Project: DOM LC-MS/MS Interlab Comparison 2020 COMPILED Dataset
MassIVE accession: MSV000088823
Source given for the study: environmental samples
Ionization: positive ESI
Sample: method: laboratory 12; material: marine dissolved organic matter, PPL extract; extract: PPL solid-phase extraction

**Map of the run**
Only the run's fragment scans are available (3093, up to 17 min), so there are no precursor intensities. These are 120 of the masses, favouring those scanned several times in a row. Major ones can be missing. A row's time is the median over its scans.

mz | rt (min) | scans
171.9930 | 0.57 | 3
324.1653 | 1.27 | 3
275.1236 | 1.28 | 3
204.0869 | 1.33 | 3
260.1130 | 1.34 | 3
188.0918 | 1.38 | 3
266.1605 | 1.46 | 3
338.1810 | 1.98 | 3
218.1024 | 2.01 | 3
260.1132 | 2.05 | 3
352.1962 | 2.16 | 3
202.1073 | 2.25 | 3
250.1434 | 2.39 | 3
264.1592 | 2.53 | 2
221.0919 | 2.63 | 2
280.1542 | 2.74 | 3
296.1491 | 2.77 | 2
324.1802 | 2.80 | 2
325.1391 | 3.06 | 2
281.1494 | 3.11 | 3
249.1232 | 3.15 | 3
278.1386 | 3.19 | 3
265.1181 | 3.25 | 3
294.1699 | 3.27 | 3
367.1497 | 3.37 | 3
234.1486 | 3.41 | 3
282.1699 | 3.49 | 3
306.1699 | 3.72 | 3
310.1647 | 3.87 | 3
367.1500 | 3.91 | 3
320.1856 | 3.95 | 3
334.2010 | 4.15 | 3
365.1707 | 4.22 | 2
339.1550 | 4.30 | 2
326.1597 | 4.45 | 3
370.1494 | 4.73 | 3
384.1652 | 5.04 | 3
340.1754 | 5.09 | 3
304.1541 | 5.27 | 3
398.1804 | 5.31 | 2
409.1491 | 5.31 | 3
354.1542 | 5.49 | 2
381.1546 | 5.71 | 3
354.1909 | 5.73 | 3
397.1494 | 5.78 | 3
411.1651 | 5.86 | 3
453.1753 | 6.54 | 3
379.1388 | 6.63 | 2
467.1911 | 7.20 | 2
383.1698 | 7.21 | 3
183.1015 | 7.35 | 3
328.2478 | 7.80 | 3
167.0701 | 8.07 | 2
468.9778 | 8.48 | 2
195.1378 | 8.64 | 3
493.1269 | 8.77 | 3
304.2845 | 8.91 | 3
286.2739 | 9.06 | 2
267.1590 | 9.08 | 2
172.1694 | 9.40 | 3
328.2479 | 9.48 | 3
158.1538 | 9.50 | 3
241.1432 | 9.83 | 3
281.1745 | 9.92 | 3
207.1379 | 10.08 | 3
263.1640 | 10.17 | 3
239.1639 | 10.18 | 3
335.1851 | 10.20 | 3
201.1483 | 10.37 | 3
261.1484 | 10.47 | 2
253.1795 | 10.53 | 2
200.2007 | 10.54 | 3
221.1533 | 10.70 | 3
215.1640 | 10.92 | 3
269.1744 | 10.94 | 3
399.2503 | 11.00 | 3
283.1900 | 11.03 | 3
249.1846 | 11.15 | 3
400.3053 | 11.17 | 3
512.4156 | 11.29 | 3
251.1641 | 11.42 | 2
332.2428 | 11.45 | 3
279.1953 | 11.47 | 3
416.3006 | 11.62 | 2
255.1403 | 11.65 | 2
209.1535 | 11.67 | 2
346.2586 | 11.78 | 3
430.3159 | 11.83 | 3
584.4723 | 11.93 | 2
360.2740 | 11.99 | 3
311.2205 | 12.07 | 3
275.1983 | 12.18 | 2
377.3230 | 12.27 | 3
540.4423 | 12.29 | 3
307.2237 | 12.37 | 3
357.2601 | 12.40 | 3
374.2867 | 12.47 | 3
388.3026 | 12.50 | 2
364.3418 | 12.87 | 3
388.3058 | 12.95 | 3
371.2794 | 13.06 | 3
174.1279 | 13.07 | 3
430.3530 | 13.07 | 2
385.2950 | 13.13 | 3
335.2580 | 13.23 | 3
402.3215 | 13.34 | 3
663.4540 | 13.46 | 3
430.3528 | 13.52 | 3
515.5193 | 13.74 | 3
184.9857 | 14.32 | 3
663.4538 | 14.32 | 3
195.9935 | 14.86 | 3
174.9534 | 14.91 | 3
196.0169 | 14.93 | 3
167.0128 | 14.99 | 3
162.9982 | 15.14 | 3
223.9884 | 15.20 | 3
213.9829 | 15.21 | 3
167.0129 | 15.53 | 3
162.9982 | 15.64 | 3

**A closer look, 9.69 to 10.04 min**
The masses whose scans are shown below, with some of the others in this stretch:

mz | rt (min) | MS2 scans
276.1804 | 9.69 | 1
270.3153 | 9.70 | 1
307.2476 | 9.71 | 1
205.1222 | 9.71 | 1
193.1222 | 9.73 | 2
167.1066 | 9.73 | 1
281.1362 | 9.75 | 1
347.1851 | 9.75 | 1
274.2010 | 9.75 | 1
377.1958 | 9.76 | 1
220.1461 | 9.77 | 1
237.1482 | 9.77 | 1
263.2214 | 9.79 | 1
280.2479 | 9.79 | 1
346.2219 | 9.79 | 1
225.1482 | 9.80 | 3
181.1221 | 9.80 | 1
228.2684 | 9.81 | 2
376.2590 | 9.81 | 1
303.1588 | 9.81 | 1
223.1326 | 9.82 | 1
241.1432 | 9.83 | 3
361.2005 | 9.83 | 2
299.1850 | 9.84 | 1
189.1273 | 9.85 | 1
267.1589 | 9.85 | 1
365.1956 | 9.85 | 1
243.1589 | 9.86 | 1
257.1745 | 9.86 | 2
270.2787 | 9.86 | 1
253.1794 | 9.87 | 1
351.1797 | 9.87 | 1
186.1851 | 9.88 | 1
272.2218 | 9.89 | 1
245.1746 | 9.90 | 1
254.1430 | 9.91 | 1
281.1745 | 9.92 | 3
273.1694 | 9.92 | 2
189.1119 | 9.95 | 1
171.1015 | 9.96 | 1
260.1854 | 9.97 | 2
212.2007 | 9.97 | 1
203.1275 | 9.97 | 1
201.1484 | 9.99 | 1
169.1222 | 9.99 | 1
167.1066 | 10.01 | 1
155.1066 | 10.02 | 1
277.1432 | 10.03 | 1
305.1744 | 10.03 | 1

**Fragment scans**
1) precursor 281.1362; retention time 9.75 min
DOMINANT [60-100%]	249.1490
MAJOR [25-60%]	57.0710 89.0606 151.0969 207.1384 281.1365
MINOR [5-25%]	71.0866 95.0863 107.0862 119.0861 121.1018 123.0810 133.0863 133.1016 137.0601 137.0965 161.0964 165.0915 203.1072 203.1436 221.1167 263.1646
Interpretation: C13H22NaO5+; most likely C13H22O5 as [M+Na]+. No structure assigned. This ion alone may not settle the call. Confidence 0.83.
Annotated peaks:
281.1365 C13H22NaO5+ precursor
221.1167 C11H18NaO3+ (loss of C2H4O2)
207.1384 C13H19O2+
203.1072 C13H15O2+
165.0915 C10H13O2+
161.0964 C11H13O+
151.0969 C6H15O4+
137.0965 C9H13O+
137.0601 C8H9O2+
119.0861 C9H11+
107.0862 C8H11+
95.0863 C7H11+
89.0606 C4H9O2+
71.0866 C5H11+
57.0710 C4H9+

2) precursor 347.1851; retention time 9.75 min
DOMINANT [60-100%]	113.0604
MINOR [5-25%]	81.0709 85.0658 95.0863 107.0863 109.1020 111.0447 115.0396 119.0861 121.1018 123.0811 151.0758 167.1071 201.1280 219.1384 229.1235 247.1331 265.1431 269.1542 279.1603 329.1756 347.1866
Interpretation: Composition C20H27O5+; not identified further. Confidence 1.00.
Annotated peaks:
347.1866 C20H27O5+ precursor
329.1756 C20H25O4+ (loss of H2O)
279.1603 C16H23O4+ (loss of C4H4O)
269.1542 C18H21O2+ (loss of C2H6O3)
247.1331 C15H19O3+
229.1235 C15H17O2+
219.1384 C14H19O2+
201.1280 C14H17O+
167.1071 C10H15O2+
151.0758 C9H11O2+
119.0861 C9H11+
115.0396 C5H7O3+
113.0604 C6H9O2+
111.0447 C6H7O2+
109.1020 C8H13+
107.0863 C8H11+
95.0863 C7H11+
85.0658 C5H9O+
81.0709 C6H9+

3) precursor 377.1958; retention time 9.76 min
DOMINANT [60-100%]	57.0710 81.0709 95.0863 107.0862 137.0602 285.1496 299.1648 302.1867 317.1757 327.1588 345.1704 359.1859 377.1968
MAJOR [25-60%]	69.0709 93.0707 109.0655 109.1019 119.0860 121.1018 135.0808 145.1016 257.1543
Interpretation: C21H29O6+; most likely C21H28O6 as [M+H]+. No structure assigned. Confidence 0.91.
Annotated peaks:
377.1968 C21H29O6+ precursor
359.1859 C21H27O5+ (loss of H2O)
345.1704 C20H25O5+ (loss of CH4O)
317.1757 C19H25O4+ (loss of C2H4O2)
299.1648 C19H23O3+ (loss of C2H6O3)
285.1496 C18H21O3+ (loss of C3H8O3)
257.1543 C17H21O2+
137.0602 C8H9O2+
119.0860 C9H11+
109.1019 C8H13+
109.0655 C7H9O+
107.0862 C8H11+
95.0863 C7H11+
93.0707 C7H9+
81.0709 C6H9+
69.0709 C5H9+
57.0710 C4H9+

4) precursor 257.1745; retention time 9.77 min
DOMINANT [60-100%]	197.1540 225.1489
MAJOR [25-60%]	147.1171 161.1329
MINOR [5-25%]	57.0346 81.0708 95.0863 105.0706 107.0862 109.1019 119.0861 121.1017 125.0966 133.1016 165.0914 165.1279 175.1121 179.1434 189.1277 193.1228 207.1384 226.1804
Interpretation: C14H25O4+; most likely C14H24O4 as [M+H]+. No structure assigned. Confidence 0.91.
Annotated peaks:
225.1489 C13H21O3+ (loss of CH4O)
207.1384 C13H19O2+
197.1540 C12H21O2+ (loss of C2H4O2)
193.1228 C12H17O2+
189.1277 C13H17O+
179.1434 C12H19O+ (loss of C2H6O3)
175.1121 C12H15O+
165.1279 C11H17O+ (loss of C3H8O3)
161.1329 C12H17+
147.1171 C11H15+
125.0966 C8H13O+
119.0861 C9H11+
109.1019 C8H13+
107.0862 C8H11+
105.0706 C8H9+
95.0863 C7H11+
81.0708 C6H9+
57.0346 C3H5O+

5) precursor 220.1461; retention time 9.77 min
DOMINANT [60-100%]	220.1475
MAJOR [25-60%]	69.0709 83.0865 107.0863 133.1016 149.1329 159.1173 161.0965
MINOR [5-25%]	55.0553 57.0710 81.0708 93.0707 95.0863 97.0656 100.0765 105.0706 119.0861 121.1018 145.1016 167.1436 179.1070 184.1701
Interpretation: Precursor loses HCl to 184.1701. Fragments with one fitting formula: 167.1436 C11H19O+, 159.1173 C12H15+, 149.1329 C11H17+, 119.0861 C9H11+, 107.0863 C8H11+, 105.0706 C8H9+, 100.0765 C5H10NO+, 97.0656 C6H9O+, 95.0863 C7H11+, 93.0707 C7H9+, 83.0865 C6H11+, 81.0708 C6H9+.

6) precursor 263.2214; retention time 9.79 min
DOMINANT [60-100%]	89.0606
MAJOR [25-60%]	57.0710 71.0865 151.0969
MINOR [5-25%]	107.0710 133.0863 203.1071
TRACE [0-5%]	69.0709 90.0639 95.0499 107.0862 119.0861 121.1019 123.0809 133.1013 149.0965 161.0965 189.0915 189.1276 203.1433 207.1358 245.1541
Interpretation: [M+H]+ of C14H30O4; best candidate, uncertain: 2-[2-(2-octoxyethoxy)ethoxy]ethanol, CCCCCCCCOCCOCCOCCO. Confidence 0.69. Class: Organooxygen compounds.
Annotated peaks:
151.0969 C6H15O4+
107.0710 C4H11O3+
95.0499 C6H7O+
71.0865 C5H11+
57.0710 C4H9+
Structure candidates for C14H30O4 [M+H]+, most likely first:
2-[2-(2-octoxyethoxy)ethoxy]ethanol, CCCCCCCCOCCOCCOCCO, p=69%
2-[2-[2-(2-ethylhexoxy)ethoxy]ethoxy]ethanol, CCCCC(CC)COCCOCCOCCO, p=4%
other, p=27%

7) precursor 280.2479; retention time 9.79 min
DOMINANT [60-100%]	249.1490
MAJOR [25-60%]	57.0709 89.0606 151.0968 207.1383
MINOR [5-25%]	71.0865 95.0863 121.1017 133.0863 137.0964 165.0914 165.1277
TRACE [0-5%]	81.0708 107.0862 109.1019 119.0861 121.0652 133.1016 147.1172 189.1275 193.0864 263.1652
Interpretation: Appears at about the same time as scan 6, and together they fit one molecule, C14H30O4, as [M+H]+ there and [M+NH4]+ here. So this ion is probably C14H34NO4+.

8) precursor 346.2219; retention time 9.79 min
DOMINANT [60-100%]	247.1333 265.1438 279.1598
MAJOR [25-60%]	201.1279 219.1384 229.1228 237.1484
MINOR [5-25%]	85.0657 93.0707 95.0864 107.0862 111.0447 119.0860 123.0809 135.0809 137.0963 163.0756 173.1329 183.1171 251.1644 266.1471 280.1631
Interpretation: C17H32NO6+; most likely C17H28O6 as [M+NH4]+. No structure assigned. Confidence 0.96.
Annotated peaks:
279.1598 C16H23O4+
265.1438 C15H21O4+
251.1644 C15H23O3+
247.1333 C15H19O3+
229.1228 C15H17O2+
219.1384 C14H19O2+
201.1279 C14H17O+
183.1171 C14H15+
173.1329 C13H17+
163.0756 C10H11O2+
137.0963 C9H13O+
119.0860 C9H11+
111.0447 C6H7O2+
107.0862 C8H11+
95.0864 C7H11+
93.0707 C7H9+
85.0657 C5H9O+

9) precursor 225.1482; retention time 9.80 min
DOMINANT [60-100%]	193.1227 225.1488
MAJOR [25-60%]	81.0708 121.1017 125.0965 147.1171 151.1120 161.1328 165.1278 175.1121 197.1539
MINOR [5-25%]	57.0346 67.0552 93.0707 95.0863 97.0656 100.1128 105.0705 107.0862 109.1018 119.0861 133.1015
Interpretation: Composition C13H21O3+; not identified further. Confidence 1.00.
Annotated peaks:
225.1488 C13H21O3+ precursor
197.1539 C12H21O2+ (loss of CO)
193.1227 C12H17O2+ (loss of CH4O)
175.1121 C12H15O+
165.1278 C11H17O+ (loss of C2H4O2)
161.1328 C12H17+ (loss of CH2O2 + H2O)
151.1120 C10H15O+ (loss of C3H6O2)
147.1171 C11H15+ (loss of C2H6O3)
125.0965 C8H13O+
119.0861 C9H11+
109.1018 C8H13+
107.0862 C8H11+
105.0705 C8H9+
97.0656 C6H9O+
95.0863 C7H11+
93.0707 C7H9+
81.0708 C6H9+
67.0552 C5H7+
57.0346 C3H5O+

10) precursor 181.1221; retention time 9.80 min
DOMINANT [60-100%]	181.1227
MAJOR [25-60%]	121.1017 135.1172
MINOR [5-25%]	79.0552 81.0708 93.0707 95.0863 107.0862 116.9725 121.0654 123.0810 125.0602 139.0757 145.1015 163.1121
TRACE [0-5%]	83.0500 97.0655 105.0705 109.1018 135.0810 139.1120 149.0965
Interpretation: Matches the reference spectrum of Dihydroactinidiolide. Formula C11H16O2, ion [M+H]+, structure CC1(C)CCCC2(C)OC(=O)C=C12.
Annotated peaks:
181.1227 C11H17O2+ precursor
163.1121 C11H15O+ (loss of H2O)
139.0757 C8H11O2+ (loss of C3H6)
135.1172 C10H15+ (loss of CH2O2)
125.0602 C7H9O2+ (loss of C4H8)
121.0654 C8H9O+ (loss of C3H8O)
109.1018 C8H13+ (loss of C3H4O2)
107.0862 C8H11+ (loss of C3H6O2)
105.0705 C8H9+ (loss of C3H8O2)
97.0655 C6H9O+ (loss of C5H8O)
95.0863 C7H11+ (loss of C4H6O2)
93.0707 C7H9+ (loss of C4H8O2)
81.0708 C6H9+
79.0552 C6H7+

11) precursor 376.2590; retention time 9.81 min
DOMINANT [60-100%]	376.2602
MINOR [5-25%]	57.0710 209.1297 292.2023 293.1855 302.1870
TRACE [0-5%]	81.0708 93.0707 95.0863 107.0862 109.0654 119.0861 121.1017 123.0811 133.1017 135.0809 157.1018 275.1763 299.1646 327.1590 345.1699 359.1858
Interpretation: Best ion formula, uncertain: C21H34N3O3+. Confidence 0.54.
Annotated peaks:
376.2602 C21H34N3O3+ precursor
302.1870 C17H24N3O2+ (loss of C4H10O)
292.2023 C16H26N3O2+ (loss of C5H8O)
275.1763 C16H23N2O2+
209.1297 C11H17N2O2+
157.1018 C12H13+
119.0861 C9H11+
109.0654 C7H9O+
107.0862 C8H11+
95.0863 C7H11+
93.0707 C7H9+
81.0708 C6H9+
57.0710 C4H9+
Structure candidates for C21H33N3O3 [M+H]+, most likely first:
CC(C)(C)C(=O)Nc1cc(NC(=O)C(C)(C)C)cc(NC(=O)C(C)(C)C)c1, p=38%
other, p=62%

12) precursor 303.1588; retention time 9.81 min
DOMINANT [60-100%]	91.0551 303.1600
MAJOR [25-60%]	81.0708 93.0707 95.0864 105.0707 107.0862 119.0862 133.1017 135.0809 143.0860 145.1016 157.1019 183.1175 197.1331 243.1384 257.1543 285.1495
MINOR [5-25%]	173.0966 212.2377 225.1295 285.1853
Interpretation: Composition C18H23O4+; not identified further. Confidence 1.00.
Annotated peaks:
303.1600 C18H23O4+ precursor
285.1495 C18H21O3+ (loss of H2O)
257.1543 C17H21O2+ (loss of CH2O2)
243.1384 C16H19O2+ (loss of C2H4O2)
197.1331 C15H17+
183.1175 C14H15+
173.0966 C12H13O+
157.1019 C12H13+
143.0860 C11H11+
119.0862 C9H11+
107.0862 C8H11+
105.0707 C8H9+
95.0864 C7H11+
93.0707 C7H9+
91.0551 C7H7+
81.0708 C6H9+

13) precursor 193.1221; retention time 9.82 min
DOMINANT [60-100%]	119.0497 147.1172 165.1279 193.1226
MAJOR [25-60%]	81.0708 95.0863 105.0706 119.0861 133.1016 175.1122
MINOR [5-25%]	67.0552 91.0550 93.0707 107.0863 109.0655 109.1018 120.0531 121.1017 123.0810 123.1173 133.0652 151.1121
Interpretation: Composition C12H17O2+; not identified further. Confidence 1.00.
Annotated peaks:
193.1226 C12H17O2+ precursor
175.1122 C12H15O+ (loss of H2O)
165.1279 C11H17O+ (loss of CO)
151.1121 C10H15O+ (loss of C2H2O)
147.1172 C11H15+ (loss of CH2O2)
133.0652 C9H9O+ (loss of C3H8O)
123.1173 C9H15+ (loss of C3H2O2)
119.0861 C9H11+ (loss of C3H6O2)
119.0497 C8H7O+ (loss of C4H10O)
109.1018 C8H13+ (loss of C4H4O2)
109.0655 C7H9O+ (loss of C5H8O)
107.0863 C8H11+ (loss of C4H6O2)
105.0706 C8H9+ (loss of C4H8O2)
95.0863 C7H11+ (loss of C5H6O2)
93.0707 C7H9+
91.0550 C7H7+
81.0708 C6H9+
67.0552 C5H7+

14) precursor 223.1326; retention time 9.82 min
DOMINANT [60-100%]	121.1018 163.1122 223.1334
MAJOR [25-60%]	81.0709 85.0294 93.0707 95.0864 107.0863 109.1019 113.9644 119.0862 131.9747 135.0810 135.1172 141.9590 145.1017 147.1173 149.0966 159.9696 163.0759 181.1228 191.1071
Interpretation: Composition C13H19O3+; not identified further. Confidence 1.00.
Annotated peaks:
223.1334 C13H19O3+ precursor
191.1071 C12H15O2+ (loss of CH4O)
181.1228 C11H17O2+ (loss of C2H2O)
163.1122 C11H15O+ (loss of C2H4O2)
163.0759 C10H11O2+ (loss of C3H8O)
149.0966 C10H13O+ (loss of C3H6O2)
147.1173 C11H15+ (loss of C2H4O3)
135.1172 C10H15+ (loss of C3H4O3)
119.0862 C9H11+
109.1019 C8H13+
107.0863 C8H11+
95.0864 C7H11+
93.0707 C7H9+
85.0294 C4H5O2+
81.0709 C6H9+

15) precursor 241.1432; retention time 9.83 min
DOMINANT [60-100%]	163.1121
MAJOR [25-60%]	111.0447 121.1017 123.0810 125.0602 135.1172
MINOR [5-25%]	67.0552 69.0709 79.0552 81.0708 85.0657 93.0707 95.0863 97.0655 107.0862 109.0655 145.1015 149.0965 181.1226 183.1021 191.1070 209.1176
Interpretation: Composition C13H21O4+; not identified further. Confidence 0.99.
Annotated peaks:
209.1176 C12H17O3+ (loss of CH4O)
191.1070 C12H15O2+
183.1021 C10H15O3+ (loss of C3H6O)
181.1226 C11H17O2+ (loss of C2H4O2)
163.1121 C11H15O+ (loss of C2H6O3)
149.0965 C10H13O+ (loss of C3H8O3)
135.1172 C10H15+
125.0602 C7H9O2+
111.0447 C6H7O2+
109.0655 C7H9O+
107.0862 C8H11+
97.0655 C6H9O+
95.0863 C7H11+
93.0707 C7H9+
85.0657 C5H9O+
81.0708 C6H9+
79.0552 C6H7+
69.0709 C5H9+
67.0552 C5H7+

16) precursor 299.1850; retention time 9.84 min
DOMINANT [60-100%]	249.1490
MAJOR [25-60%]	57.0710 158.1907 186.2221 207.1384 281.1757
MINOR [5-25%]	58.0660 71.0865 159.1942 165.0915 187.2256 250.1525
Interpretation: C16H27O5+; most likely C16H26O5 as [M+H]+. No structure assigned. Confidence 0.71.
Annotated peaks:
281.1757 C16H25O4+ (loss of H2O)
249.1490 C15H21O3+
207.1384 C13H19O2+ (loss of C3H8O3)
165.0915 C10H13O2+
71.0865 C5H11+
57.0710 C4H9+

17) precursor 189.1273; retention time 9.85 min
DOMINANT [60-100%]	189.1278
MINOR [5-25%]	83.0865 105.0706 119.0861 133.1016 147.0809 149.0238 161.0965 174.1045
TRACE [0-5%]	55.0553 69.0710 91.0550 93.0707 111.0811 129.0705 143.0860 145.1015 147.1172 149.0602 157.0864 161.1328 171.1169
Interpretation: Composition C13H17O+; not identified further. Confidence 1.00.
Annotated peaks:
189.1278 C13H17O+ precursor
174.1045 C12H14O+•
171.1169 C13H15+ (loss of H2O)
161.1328 C12H17+ (loss of CO)
161.0965 C11H13O+ (loss of C2H4)
147.1172 C11H15+ (loss of C2H2O)
147.0809 C10H11O+ (loss of C3H6)
143.0860 C11H11+ (loss of C2H6O)
129.0705 C10H9+ (loss of C3H8O)
119.0861 C9H11+ (loss of C4H6O)
111.0811 C7H11O+ (loss of C6H6)
105.0706 C8H9+ (loss of C5H8O)
93.0707 C7H9+ (loss of C6H8O)
91.0550 C7H7+ (loss of C6H10O)
83.0865 C6H11+
69.0710 C5H9+
55.0553 C4H7+

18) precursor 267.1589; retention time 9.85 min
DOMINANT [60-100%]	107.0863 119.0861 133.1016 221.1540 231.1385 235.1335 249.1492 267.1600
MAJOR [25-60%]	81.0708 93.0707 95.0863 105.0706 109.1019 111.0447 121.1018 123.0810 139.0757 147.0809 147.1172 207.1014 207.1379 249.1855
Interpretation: Composition C15H23O4+; not identified further. Confidence 1.00.
Annotated peaks:
267.1600 C15H23O4+ precursor
249.1492 C15H21O3+ (loss of H2O)
235.1335 C14H19O3+ (loss of CH4O)
231.1385 C15H19O2+ (loss of 2 H2O)
221.1540 C14H21O2+ (loss of CH2O2)
147.1172 C11H15+
147.0809 C10H11O+
139.0757 C8H11O2+
119.0861 C9H11+
111.0447 C6H7O2+
109.1019 C8H13+
107.0863 C8H11+
105.0706 C8H9+
95.0863 C7H11+
93.0707 C7H9+
81.0708 C6H9+

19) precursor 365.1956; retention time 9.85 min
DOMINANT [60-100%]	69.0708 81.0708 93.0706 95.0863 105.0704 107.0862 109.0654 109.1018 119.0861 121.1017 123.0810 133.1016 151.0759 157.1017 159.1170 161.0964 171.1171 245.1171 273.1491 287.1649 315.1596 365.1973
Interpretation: Composition C20H29O6+; not identified further. Confidence 1.00.
Annotated peaks:
365.1973 C20H29O6+ precursor
315.1596 C19H23O4+
287.1649 C18H23O3+ (loss of C2H6O3)
273.1491 C17H21O3+ (loss of C3H8O3)
171.1171 C13H15+
161.0964 C11H13O+
159.1170 C12H15+
157.1017 C12H13+
151.0759 C9H11O2+
119.0861 C9H11+
109.1018 C8H13+
109.0654 C7H9O+
107.0862 C8H11+
105.0704 C8H9+
95.0863 C7H11+
93.0706 C7H9+
81.0708 C6H9+
69.0708 C5H9+

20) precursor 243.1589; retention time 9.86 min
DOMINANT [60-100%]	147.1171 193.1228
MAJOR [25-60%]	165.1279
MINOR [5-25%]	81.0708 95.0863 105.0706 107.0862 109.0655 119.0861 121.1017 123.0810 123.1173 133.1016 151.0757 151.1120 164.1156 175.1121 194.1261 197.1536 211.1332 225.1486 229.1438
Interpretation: Composition C13H23O4+; not identified further. Confidence 1.00.
Annotated peaks:
229.1438 C12H21O4+ (loss of CH2)
211.1332 C12H19O3+ (loss of CH4O)
197.1536 C12H21O2+ (loss of CH2O2)
193.1228 C12H17O2+
175.1121 C12H15O+
165.1279 C11H17O+ (loss of C2H6O3)
151.1120 C10H15O+ (loss of C3H8O3)
147.1171 C11H15+
123.1173 C9H15+
119.0861 C9H11+
109.0655 C7H9O+
107.0862 C8H11+
105.0706 C8H9+
95.0863 C7H11+
81.0708 C6H9+

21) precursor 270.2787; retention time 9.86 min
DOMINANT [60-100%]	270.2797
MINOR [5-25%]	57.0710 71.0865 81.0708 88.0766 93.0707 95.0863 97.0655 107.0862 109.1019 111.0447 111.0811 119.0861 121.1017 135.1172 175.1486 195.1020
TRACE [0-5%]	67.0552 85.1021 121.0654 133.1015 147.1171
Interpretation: Best ion formula, uncertain: C17H36NO+. This scan alone may not settle the call. Confidence 0.84.
Annotated peaks:
270.2797 C17H36NO+ precursor
135.1172 C10H15+
111.0811 C7H11O+
109.1019 C8H13+
107.0862 C8H11+
97.0655 C6H9O+
95.0863 C7H11+
93.0707 C7H9+
88.0766 C4H10NO+
85.1021 C6H13+
81.0708 C6H9+
71.0865 C5H11+
67.0552 C5H7+
57.0710 C4H9+

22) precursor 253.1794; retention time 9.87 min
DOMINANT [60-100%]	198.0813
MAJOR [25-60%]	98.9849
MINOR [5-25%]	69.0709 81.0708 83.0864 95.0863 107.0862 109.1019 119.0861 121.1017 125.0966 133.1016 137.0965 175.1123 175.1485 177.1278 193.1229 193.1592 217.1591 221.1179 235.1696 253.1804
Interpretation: C15H25O3+; most likely C15H24O3 as [M+H]+. No structure assigned. Confidence 0.87.
Annotated peaks:
253.1804 C15H25O3+ precursor
235.1696 C15H23O2+ (loss of H2O)
217.1591 C15H21O+ (loss of 2 H2O)
193.1592 C13H21O+ (loss of C2H4O2)
193.1229 C12H17O2+ (loss of C3H8O)
177.1278 C12H17O+ (loss of C3H8O2)
175.1485 C13H19+ (loss of C2H6O3)
175.1123 C12H15O+
137.0965 C9H13O+
125.0966 C8H13O+
119.0861 C9H11+
109.1019 C8H13+
107.0862 C8H11+
95.0863 C7H11+
83.0864 C6H11+
81.0708 C6H9+
69.0709 C5H9+

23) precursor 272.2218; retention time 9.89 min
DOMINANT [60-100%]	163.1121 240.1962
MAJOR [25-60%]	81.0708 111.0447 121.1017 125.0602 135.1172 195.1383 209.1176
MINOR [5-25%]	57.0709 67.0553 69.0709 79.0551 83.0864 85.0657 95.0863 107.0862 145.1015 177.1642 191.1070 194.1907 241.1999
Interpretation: Composition C15H30NO3+; not identified further. Confidence 1.00.
Annotated peaks:
240.1962 C14H26NO2+ (loss of CH4O)
195.1383 C12H19O2+
194.1907 C13H24N+ (loss of C2H6O3)
177.1642 C13H21+
135.1172 C10H15+
125.0602 C7H9O2+
111.0447 C6H7O2+
107.0862 C8H11+
95.0863 C7H11+
85.0657 C5H9O+
83.0864 C6H11+
81.0708 C6H9+
79.0551 C6H7+
69.0709 C5H9+
67.0553 C5H7+
57.0709 C4H9+

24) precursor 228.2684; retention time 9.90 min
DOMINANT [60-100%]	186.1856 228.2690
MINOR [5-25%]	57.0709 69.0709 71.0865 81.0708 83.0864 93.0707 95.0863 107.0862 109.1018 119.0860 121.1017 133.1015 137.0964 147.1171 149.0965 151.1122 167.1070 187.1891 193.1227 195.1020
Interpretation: Best ion formula, uncertain: C15H34N+.

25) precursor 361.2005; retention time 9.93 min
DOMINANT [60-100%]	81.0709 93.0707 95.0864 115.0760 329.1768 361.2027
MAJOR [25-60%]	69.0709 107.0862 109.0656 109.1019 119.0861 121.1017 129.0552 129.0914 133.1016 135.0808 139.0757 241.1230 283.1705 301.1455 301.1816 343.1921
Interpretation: Composition C21H29O5+; not identified further. Confidence 0.98.
Annotated peaks:
361.2027 C21H29O5+ precursor
343.1921 C21H27O4+ (loss of H2O)
329.1768 C20H25O4+ (loss of CH4O)
301.1816 C19H25O3+ (loss of C2H4O2)
301.1455 C18H21O4+ (loss of C3H8O)
283.1705 C19H23O2+ (loss of C2H6O3)
241.1230 C16H17O2+
139.0757 C8H11O2+
129.0914 C7H13O2+
129.0552 C6H9O3+
119.0861 C9H11+
115.0760 C6H11O2+
109.1019 C8H13+
109.0656 C7H9O+
107.0862 C8H11+
95.0864 C7H11+
93.0707 C7H9+
81.0709 C6H9+
69.0709 C5H9+

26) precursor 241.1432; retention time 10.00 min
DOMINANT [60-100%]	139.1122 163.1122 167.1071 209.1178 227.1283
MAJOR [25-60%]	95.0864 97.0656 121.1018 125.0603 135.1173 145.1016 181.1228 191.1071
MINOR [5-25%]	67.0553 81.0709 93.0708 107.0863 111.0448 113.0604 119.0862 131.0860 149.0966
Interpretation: Composition C13H21O4+; not identified further. Confidence 1.00.
Annotated peaks:
227.1283 C12H19O4+ (loss of CH2)
209.1178 C12H17O3+ (loss of CH4O)
191.1071 C12H15O2+
181.1228 C11H17O2+ (loss of C2H4O2)
167.1071 C10H15O2+ (loss of C3H6O2)
163.1122 C11H15O+ (loss of C2H6O3)
149.0966 C10H13O+ (loss of C3H8O3)
139.1122 C9H15O+
135.1173 C10H15+
131.0860 C10H11+
125.0603 C7H9O2+
119.0862 C9H11+
113.0604 C6H9O2+
111.0448 C6H7O2+
107.0863 C8H11+
97.0656 C6H9O+
95.0864 C7H11+
93.0708 C7H9+
81.0709 C6H9+
67.0553 C5H7+

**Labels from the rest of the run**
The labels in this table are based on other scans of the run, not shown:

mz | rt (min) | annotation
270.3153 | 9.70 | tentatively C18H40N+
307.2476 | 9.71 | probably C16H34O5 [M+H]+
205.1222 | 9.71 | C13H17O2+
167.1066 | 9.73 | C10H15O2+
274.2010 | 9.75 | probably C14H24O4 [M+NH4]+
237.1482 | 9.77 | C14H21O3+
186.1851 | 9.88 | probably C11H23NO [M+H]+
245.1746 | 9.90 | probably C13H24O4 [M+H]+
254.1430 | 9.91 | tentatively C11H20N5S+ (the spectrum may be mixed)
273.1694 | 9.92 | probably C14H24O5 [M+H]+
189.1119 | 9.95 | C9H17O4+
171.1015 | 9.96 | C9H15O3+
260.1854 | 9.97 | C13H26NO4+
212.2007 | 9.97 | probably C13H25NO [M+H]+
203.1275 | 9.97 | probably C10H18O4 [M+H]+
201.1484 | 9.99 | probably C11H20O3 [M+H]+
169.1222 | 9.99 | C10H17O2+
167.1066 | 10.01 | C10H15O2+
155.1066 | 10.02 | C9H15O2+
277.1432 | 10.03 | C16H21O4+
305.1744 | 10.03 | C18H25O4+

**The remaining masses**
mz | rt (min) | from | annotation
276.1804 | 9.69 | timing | probably [M+NH4]+ of the molecule that gives 281.1362 (C13H22O5)
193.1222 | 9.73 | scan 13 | C12H17O2+
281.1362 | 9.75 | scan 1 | probably C13H22O5 [M+Na]+
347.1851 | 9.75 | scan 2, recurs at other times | C20H27O5+ (perhaps background, or a peak's tail)
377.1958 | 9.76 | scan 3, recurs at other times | probably C21H28O6 [M+H]+ (perhaps background, or a peak's tail)
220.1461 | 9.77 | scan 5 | unknown
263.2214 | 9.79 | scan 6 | tentatively 2-[2-(2-octoxyethoxy)ethoxy]ethanol, C14H30O4 [M+H]+, usually a lab contaminant
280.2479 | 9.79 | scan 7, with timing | probably [M+NH4]+ of the molecule that gives 263.2214 (tentatively 2-[2-(2-octoxyethoxy)ethoxy]ethanol), usually a lab contaminant
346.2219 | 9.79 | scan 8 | probably C17H28O6 [M+NH4]+
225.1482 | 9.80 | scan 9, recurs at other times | C13H21O3+ (perhaps background, or a peak's tail)
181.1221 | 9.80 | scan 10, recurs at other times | putatively Dihydroactinidiolide, C11H16O2 [M+H]+ (perhaps background, or a peak's tail)
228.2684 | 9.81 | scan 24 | tentatively C15H34N+
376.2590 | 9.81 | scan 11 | tentatively C21H34N3O3+
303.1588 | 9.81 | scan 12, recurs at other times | C18H23O4+ (perhaps background, or a peak's tail)
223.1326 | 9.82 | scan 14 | C13H19O3+
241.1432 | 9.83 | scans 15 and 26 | C13H21O4+
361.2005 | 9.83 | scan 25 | C21H29O5+
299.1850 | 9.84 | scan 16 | probably C16H26O5 [M+H]+
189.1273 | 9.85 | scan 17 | C13H17O+
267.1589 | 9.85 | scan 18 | C15H23O4+
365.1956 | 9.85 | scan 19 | C20H29O6+
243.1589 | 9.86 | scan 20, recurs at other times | C13H23O4+ (perhaps background, or a peak's tail)
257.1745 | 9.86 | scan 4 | probably C14H24O4 [M+H]+
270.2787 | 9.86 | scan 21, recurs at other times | tentatively C17H36NO+ (perhaps background, or a peak's tail)
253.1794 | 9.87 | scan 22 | probably C15H24O3 [M+H]+
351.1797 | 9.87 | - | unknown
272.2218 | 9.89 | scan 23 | C15H30NO3+
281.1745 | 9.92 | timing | probably [M+H-H2O]+ of the molecule that gives 299.1850 (C16H26O5)

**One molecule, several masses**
- At 9.75 min, 2 masses probably come from one molecule, C13H22O5: 281.1362 [M+Na]+ and 276.1804 [M+NH4]+.
- At 9.79 min, 2 masses probably come from one molecule, tentatively 2-[2-(2-octoxyethoxy)ethoxy]ethanol (C14H30O4), usually a lab contaminant: 263.2214 [M+H]+ and 280.2479 [M+NH4]+.
- At 9.84 min, 2 masses probably come from one molecule, C16H26O5: 299.1850 [M+H]+ and 281.1745 [M+H-H2O]+.